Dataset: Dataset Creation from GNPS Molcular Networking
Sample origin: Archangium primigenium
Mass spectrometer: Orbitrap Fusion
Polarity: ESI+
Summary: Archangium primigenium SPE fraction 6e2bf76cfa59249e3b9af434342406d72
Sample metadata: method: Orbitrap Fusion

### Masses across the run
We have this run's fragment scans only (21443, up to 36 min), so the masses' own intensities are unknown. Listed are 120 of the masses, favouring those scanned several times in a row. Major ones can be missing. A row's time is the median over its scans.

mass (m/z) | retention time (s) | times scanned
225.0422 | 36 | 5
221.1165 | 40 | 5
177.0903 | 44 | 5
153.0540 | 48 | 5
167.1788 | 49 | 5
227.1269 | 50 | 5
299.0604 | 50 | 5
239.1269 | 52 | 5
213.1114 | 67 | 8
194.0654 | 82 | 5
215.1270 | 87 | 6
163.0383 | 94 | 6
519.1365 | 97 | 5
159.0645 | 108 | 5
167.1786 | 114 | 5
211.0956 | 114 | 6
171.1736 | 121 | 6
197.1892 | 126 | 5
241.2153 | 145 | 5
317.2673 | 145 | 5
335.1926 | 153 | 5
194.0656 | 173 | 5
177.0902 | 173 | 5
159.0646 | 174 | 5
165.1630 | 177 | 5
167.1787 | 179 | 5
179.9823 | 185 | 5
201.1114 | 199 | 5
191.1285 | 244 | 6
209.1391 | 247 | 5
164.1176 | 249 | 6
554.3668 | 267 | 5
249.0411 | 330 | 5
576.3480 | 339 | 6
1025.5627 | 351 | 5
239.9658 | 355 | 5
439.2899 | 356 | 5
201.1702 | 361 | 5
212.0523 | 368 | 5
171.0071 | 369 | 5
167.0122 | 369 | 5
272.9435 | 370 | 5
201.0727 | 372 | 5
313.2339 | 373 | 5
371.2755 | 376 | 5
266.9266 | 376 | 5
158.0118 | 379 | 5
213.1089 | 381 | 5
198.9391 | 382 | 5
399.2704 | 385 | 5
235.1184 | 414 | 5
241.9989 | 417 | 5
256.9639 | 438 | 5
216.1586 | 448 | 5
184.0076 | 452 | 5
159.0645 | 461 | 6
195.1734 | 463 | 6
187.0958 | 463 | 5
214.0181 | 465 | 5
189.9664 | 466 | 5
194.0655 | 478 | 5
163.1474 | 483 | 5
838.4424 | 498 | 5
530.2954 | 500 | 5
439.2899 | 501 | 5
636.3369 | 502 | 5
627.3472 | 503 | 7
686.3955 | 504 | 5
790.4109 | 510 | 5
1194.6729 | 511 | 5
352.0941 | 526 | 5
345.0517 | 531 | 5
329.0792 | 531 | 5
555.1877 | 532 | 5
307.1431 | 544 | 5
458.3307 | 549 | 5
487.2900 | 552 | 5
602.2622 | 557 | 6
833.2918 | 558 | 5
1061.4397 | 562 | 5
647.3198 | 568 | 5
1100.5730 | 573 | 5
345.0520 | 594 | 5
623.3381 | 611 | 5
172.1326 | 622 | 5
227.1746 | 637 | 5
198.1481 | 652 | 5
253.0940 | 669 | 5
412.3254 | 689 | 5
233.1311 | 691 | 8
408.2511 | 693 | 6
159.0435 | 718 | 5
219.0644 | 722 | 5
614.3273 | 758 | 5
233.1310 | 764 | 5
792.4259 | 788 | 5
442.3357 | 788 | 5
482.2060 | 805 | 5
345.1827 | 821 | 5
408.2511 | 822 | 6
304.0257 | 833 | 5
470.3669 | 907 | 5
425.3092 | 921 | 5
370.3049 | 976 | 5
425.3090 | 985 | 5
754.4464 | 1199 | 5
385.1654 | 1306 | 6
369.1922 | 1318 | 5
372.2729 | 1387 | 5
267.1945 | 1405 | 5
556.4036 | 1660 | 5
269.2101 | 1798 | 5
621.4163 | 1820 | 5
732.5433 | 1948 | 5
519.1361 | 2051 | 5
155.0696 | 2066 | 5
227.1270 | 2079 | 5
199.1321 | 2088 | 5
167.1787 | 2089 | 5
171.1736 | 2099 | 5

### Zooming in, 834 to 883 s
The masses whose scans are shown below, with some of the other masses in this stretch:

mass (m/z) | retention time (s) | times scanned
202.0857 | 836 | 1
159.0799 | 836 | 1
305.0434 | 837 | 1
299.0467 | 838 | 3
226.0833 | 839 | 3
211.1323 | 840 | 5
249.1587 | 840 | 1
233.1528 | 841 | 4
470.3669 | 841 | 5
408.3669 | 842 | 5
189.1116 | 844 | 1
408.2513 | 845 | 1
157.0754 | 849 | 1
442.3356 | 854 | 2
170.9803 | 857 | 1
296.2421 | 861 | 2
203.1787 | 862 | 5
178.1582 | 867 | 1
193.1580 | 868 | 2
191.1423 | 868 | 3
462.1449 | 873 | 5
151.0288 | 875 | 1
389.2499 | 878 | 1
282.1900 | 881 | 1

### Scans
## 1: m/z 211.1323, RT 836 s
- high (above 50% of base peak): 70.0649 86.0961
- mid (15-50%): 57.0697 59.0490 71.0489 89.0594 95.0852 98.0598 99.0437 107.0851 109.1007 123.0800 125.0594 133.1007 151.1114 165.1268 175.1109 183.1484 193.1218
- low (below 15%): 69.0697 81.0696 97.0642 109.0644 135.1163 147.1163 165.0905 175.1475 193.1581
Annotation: Losses from the precursor: H2O to 193.1218, 2 H2O to 175.1109, CH2O2 to 165.1268, C2H4O2 to 151.1114. Small ions: 165.1268 C11H17O+, 165.0905 C10H13O2+, 151.1114 C10H15O+, 147.1163 C11H15+, 135.1163 C10H15+, 133.1007 C10H13+, 125.0594 C7H9O2+, 123.0800 C8H11O+, 109.1007 C8H13+, 109.0644 C7H9O+, 107.0851 C8H11+, 99.0437 C5H7O2+, 97.0642 C6H9O+, 95.0852 C7H11+, 89.0594 C4H9O2+, 86.0961 C5H12N+, 81.0696 C6H9+, 71.0489 C4H7O+, 69.0697 C5H9+, 59.0490 C3H7O+, 57.0697 C4H9+. Commonly read as 89.0594 (polyethylene glycol unit), 86.0961 (leucine or isoleucine immonium), though other structures fit.

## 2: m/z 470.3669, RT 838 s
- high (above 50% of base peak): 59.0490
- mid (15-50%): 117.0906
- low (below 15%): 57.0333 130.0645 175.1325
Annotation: Ion C23H52NO8+, likely [M+NH4]+ of C23H48O8; structure open. (p = 0.96). Likely class: Organooxygen compounds.
Ranked candidates for C23H48O8 [M+NH4]+: CCOCC(C)OCC(C)OCC(C)OCC(C)OCC(C)OCC(C)OCC(C)O, p=19%; CCOC(C)COC(C)COC(C)COC(C)COC(C)COC(C)COC(C)CO, p=18%; none of these, p=63%
Peak assignments: 57.0333 C3H5O+; 59.0490 C3H7O+; 117.0906 C6H13O2+; 175.1325 C9H19O3+

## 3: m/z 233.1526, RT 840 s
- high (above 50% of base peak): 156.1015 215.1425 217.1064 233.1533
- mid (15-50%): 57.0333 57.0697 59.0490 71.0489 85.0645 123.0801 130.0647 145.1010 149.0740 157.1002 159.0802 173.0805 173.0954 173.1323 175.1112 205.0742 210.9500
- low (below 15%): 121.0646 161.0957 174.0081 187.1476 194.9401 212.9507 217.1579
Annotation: Composition C15H21O2+; not identified further. (p = 0.97).
Peak assignments: 57.0333 C3H5O+; 57.0697 C4H9+; 59.0490 C3H7O+; 71.0489 C4H7O+; 85.0645 C5H9O+; 121.0646 C8H9O+; 123.0801 C8H11O+; 145.1010 C11H13+ loss of C4H8O2; 157.1002 C12H13+ loss of C3H8O2; 159.0802 C11H11O+ loss of C4H10O; 161.0957 C11H13O+ loss of C4H8O; 173.0954 C12H13O+ loss of C3H8O; 173.1323 C13H17+ loss of C2H4O2; 175.1112 C12H15O+ loss of C3H6O; 187.1476 C14H19+ loss of CH2O2; 215.1425 C15H19O+ loss of H2O; 233.1533 precursor

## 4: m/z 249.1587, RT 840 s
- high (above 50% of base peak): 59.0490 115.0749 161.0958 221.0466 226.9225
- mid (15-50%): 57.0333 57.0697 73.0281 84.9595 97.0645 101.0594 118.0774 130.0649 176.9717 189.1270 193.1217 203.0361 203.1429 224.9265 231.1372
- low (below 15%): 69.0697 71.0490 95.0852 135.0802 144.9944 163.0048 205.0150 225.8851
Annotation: Small ions: 135.0802 C9H11O+, 130.0649 C9H8N+, 115.0749 C6H11O2+, 101.0594 C5H9O2+, 97.0645 C6H9O+, 95.0852 C7H11+, 73.0281 C3H5O2+, 71.0490 C4H7O+, 69.0697 C5H9+, 59.0490 C3H7O+, 57.0697 C4H9+, 57.0333 C3H5O+. Commonly read as 130.0649 (indole methylene), though other structures fit.

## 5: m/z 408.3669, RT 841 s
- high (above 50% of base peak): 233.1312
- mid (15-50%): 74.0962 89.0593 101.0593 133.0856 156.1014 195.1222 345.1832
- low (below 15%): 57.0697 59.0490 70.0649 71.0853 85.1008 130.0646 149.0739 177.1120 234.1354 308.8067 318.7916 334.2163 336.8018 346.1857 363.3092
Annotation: Best ion formula, uncertain: C22H50NO5+. (p = 0.71).
Peak assignments: 57.0697 C4H9+; 59.0490 C3H7O+; 71.0853 C5H11+; 85.1008 C6H13+; 101.0593 C5H9O2+; 156.1014 C8H14NO2+; 195.1222 C8H19O5+; 363.3092 C20H43O5+ loss of C2H7N

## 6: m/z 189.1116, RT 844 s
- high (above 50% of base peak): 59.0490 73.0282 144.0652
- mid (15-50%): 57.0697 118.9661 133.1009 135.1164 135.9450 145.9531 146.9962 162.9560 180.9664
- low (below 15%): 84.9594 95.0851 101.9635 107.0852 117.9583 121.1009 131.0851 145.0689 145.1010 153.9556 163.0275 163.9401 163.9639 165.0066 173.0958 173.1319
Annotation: Ion C9H17O4+, likely [M+H]+ of C9H16O4; structure open. Much of the strong signal is not assigned to this ion.

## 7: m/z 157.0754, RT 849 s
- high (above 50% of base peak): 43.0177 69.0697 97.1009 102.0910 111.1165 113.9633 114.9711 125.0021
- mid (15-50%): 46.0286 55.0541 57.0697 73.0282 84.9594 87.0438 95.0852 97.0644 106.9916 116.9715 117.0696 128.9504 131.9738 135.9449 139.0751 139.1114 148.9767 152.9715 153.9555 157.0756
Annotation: Small ions: 55.0541 C4H7+.

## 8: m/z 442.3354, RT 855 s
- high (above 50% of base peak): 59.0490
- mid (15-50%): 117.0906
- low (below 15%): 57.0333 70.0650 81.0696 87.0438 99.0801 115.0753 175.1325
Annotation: [M+NH4]+ of C21H44O8: PPG (7), CC(O)COC(C)COC(C)COC(C)COC(C)COC(C)COC(C)CO, or an isomer much like it. (p = 0.95). Likely class: Organooxygen compounds.
Ranked candidates for C21H44O8 [M+NH4]+: PPG (7), CC(O)COC(C)COC(C)COC(C)COC(C)COC(C)COC(C)CO, p=42%; CC(O)COCC(C)OCC(C)OCC(C)OCC(C)OCC(C)OCC(C)O, p=3%; none of these, p=55%
Peak assignments: 57.0333 C3H5O+; 59.0490 C3H7O+; 81.0696 C6H9+; 87.0438 C4H7O2+; 99.0801 C6H11O+; 115.0753 C6H11O2+; 117.0906 C6H13O2+; 175.1325 C9H19O3+

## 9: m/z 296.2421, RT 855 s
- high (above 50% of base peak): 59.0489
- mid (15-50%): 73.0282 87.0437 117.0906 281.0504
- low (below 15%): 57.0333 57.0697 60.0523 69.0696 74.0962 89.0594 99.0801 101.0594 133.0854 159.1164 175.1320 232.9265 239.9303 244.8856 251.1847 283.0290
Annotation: Ion C14H34NO5+, likely [M+NH4]+ of C14H30O5; structure open. (p = 0.94).
Peak assignments: 57.0333 C3H5O+; 57.0697 C4H9+; 59.0489 C3H7O+; 69.0696 C5H9+; 73.0282 C3H5O2+; 87.0437 C4H7O2+; 89.0594 C4H9O2+; 99.0801 C6H11O+; 101.0594 C5H9O2+; 117.0906 C6H13O2+; 133.0854 C6H13O3+; 159.1164 C12H15+; 251.1847 C12H27O5+ loss of C2H7N

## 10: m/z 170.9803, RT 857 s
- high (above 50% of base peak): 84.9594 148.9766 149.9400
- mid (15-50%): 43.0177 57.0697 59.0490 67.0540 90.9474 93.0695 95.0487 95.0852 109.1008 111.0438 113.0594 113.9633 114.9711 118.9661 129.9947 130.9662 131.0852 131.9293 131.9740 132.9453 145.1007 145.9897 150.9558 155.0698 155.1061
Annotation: No annotation.

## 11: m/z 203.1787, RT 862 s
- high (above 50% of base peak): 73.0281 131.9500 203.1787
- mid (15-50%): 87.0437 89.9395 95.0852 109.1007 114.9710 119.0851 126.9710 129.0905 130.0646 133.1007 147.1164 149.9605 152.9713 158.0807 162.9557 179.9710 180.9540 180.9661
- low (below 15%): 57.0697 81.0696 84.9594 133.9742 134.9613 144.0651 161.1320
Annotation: Composition C15H23+; not identified further. Much of the strong signal is not assigned to this ion.

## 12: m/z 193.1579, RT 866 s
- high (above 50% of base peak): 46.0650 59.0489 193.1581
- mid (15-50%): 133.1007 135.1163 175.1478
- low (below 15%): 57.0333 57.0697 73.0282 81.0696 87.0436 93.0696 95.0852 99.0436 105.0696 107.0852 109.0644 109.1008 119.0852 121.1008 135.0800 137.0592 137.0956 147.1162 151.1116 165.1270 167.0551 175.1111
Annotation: Ion C13H21O+, likely [M+H]+ of C13H20O; structure open. (p = 0.80).
Peak assignments: 57.0333 C3H5O+; 57.0697 C4H9+; 59.0489 C3H7O+; 81.0696 C6H9+; 93.0696 C7H9+; 95.0852 C7H11+ loss of C6H10O; 105.0696 C8H9+ loss of C5H12O; 107.0852 C8H11+ loss of C5H10O; 109.0644 C7H9O+ loss of C6H12; 109.1008 C8H13+ loss of C5H8O; 119.0852 C9H11+ loss of C4H10O; 121.1008 C9H13+ loss of C4H8O; 133.1007 C10H13+ loss of C3H8O; 135.0800 C9H11O+ loss of C4H10; 135.1163 C10H15+ loss of C3H6O; 137.0956 C9H13O+ loss of C4H8; 147.1162 C11H15+ loss of C2H6O; 151.1116 C10H15O+ loss of C3H6; 165.1270 C11H17O+ loss of C2H4; 175.1478 C13H19+ loss of H2O; 193.1581 precursor

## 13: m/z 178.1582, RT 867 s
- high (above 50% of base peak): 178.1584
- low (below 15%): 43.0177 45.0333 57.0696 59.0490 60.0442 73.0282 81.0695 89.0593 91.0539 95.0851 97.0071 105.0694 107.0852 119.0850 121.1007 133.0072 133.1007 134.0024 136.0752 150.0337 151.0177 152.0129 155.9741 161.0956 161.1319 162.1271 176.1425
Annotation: Ion C12H20N+, likely [M+H]+ of C12H19N; structure open.

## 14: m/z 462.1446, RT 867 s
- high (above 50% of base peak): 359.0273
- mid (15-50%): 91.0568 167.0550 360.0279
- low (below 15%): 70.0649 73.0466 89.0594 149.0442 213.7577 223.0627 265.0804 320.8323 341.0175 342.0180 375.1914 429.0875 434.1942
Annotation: Likely siloxane background ion. (p = 0.95)

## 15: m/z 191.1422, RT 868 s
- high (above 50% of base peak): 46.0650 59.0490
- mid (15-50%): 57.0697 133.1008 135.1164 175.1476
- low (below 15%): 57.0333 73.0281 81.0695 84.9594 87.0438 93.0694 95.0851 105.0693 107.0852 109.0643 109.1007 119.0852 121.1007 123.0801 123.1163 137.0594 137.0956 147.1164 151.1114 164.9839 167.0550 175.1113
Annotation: Composition C13H19O+; not identified further. Possibly formed in the source. (p = 0.91).
Peak assignments: 57.0333 C3H5O+; 57.0697 C4H9+; 59.0490 C3H7O+; 81.0695 C6H9+; 93.0694 C7H9+ loss of C6H10O; 95.0851 C7H11+ loss of C6H8O; 105.0693 C8H9+ loss of C5H10O; 107.0852 C8H11+ loss of C5H8O; 109.0643 C7H9O+ loss of C6H10; 109.1007 C8H13+ loss of C5H6O; 119.0852 C9H11+ loss of C4H8O; 121.1007 C9H13+ loss of C4H6O; 123.0801 C8H11O+ loss of C5H8; 123.1163 C9H15+ loss of C4H4O; 133.1008 C10H13+ loss of C3H6O; 135.1164 C10H15+ loss of C3H4O; 137.0956 C9H13O+ loss of C4H6; 147.1164 C11H15+ loss of C2H4O; 151.1114 C10H15O+ loss of C3H4; 175.1113 C12H15O+ loss of CH4

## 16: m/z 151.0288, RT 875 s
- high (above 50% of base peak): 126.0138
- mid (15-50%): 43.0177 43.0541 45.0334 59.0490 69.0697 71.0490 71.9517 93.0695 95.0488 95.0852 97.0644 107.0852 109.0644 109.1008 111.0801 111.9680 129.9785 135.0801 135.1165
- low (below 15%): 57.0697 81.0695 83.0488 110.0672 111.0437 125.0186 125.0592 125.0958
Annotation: Small ions: 71.0490 C4H7O+.

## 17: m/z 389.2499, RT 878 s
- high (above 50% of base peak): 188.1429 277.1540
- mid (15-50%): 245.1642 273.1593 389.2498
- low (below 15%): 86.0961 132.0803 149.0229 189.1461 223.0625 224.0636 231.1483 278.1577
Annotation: Small ions: 132.0803 C9H10N+, 86.0961 C5H12N+.

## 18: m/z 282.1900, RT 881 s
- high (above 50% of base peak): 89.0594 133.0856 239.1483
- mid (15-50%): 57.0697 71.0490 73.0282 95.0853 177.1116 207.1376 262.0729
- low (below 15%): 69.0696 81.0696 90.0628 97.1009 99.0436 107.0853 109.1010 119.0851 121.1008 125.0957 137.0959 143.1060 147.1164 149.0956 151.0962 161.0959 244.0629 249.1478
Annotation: Best ion formula, uncertain: C12H28NO6+. (p = 0.85).
Peak assignments: 57.0697 C4H9+; 69.0696 C5H9+; 71.0490 C4H7O+; 73.0282 C3H5O2+; 81.0696 C6H9+; 89.0594 C4H9O2+; 95.0853 C7H11+; 97.1009 C7H13+; 99.0436 C5H7O2+; 107.0853 C8H11+; 109.1010 C8H13+; 119.0851 C9H11+; 121.1008 C9H13+; 125.0957 C8H13O+; 133.0856 C6H13O3+; 137.0959 C9H13O+; 143.1060 C8H15O2+; 147.1164 C11H15+; 149.0956 C10H13O+; 151.0962 C6H15O4+; 177.1116 C8H17O4+; 239.1483 C10H23O6+ loss of C2H5N

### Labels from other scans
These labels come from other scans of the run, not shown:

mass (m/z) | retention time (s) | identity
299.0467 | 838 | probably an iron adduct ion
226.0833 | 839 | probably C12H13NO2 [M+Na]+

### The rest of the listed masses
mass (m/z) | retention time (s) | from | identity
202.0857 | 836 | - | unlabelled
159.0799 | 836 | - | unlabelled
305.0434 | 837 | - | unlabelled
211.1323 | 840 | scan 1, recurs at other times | unlabelled (perhaps background, or a peak's tail)
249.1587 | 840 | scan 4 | unlabelled
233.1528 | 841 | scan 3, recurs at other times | C15H21O2+ (perhaps background, or a peak's tail)
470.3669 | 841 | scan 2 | probably C23H48O8 [M+NH4]+
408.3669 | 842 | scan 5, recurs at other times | tentatively C22H50NO5+ (perhaps background, or a peak's tail)
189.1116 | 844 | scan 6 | probably C9H16O4 [M+H]+ (the spectrum may be mixed)
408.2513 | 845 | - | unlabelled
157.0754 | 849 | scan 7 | unlabelled
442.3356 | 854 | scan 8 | PPG (7) or an isomer, C21H44O8 [M+NH4]+, usually a lab contaminant
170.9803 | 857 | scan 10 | unlabelled
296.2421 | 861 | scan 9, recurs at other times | probably C14H30O5 [M+NH4]+ (perhaps background, or a peak's tail)
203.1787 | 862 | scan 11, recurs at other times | probably C15H23+ (the spectrum may be mixed) (perhaps background, or a peak's tail)
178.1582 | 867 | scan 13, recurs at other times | probably C12H19N [M+H]+ (perhaps background, or a peak's tail)
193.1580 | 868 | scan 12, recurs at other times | probably C13H20O [M+H]+ (perhaps background, or a peak's tail)
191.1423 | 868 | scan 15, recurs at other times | C13H19O+ (perhaps background, or a peak's tail)
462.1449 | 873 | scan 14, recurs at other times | probably a siloxane background ion (perhaps background, or a peak's tail)
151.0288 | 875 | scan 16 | unlabelled
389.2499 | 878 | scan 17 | unlabelled
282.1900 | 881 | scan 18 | tentatively C12H28NO6+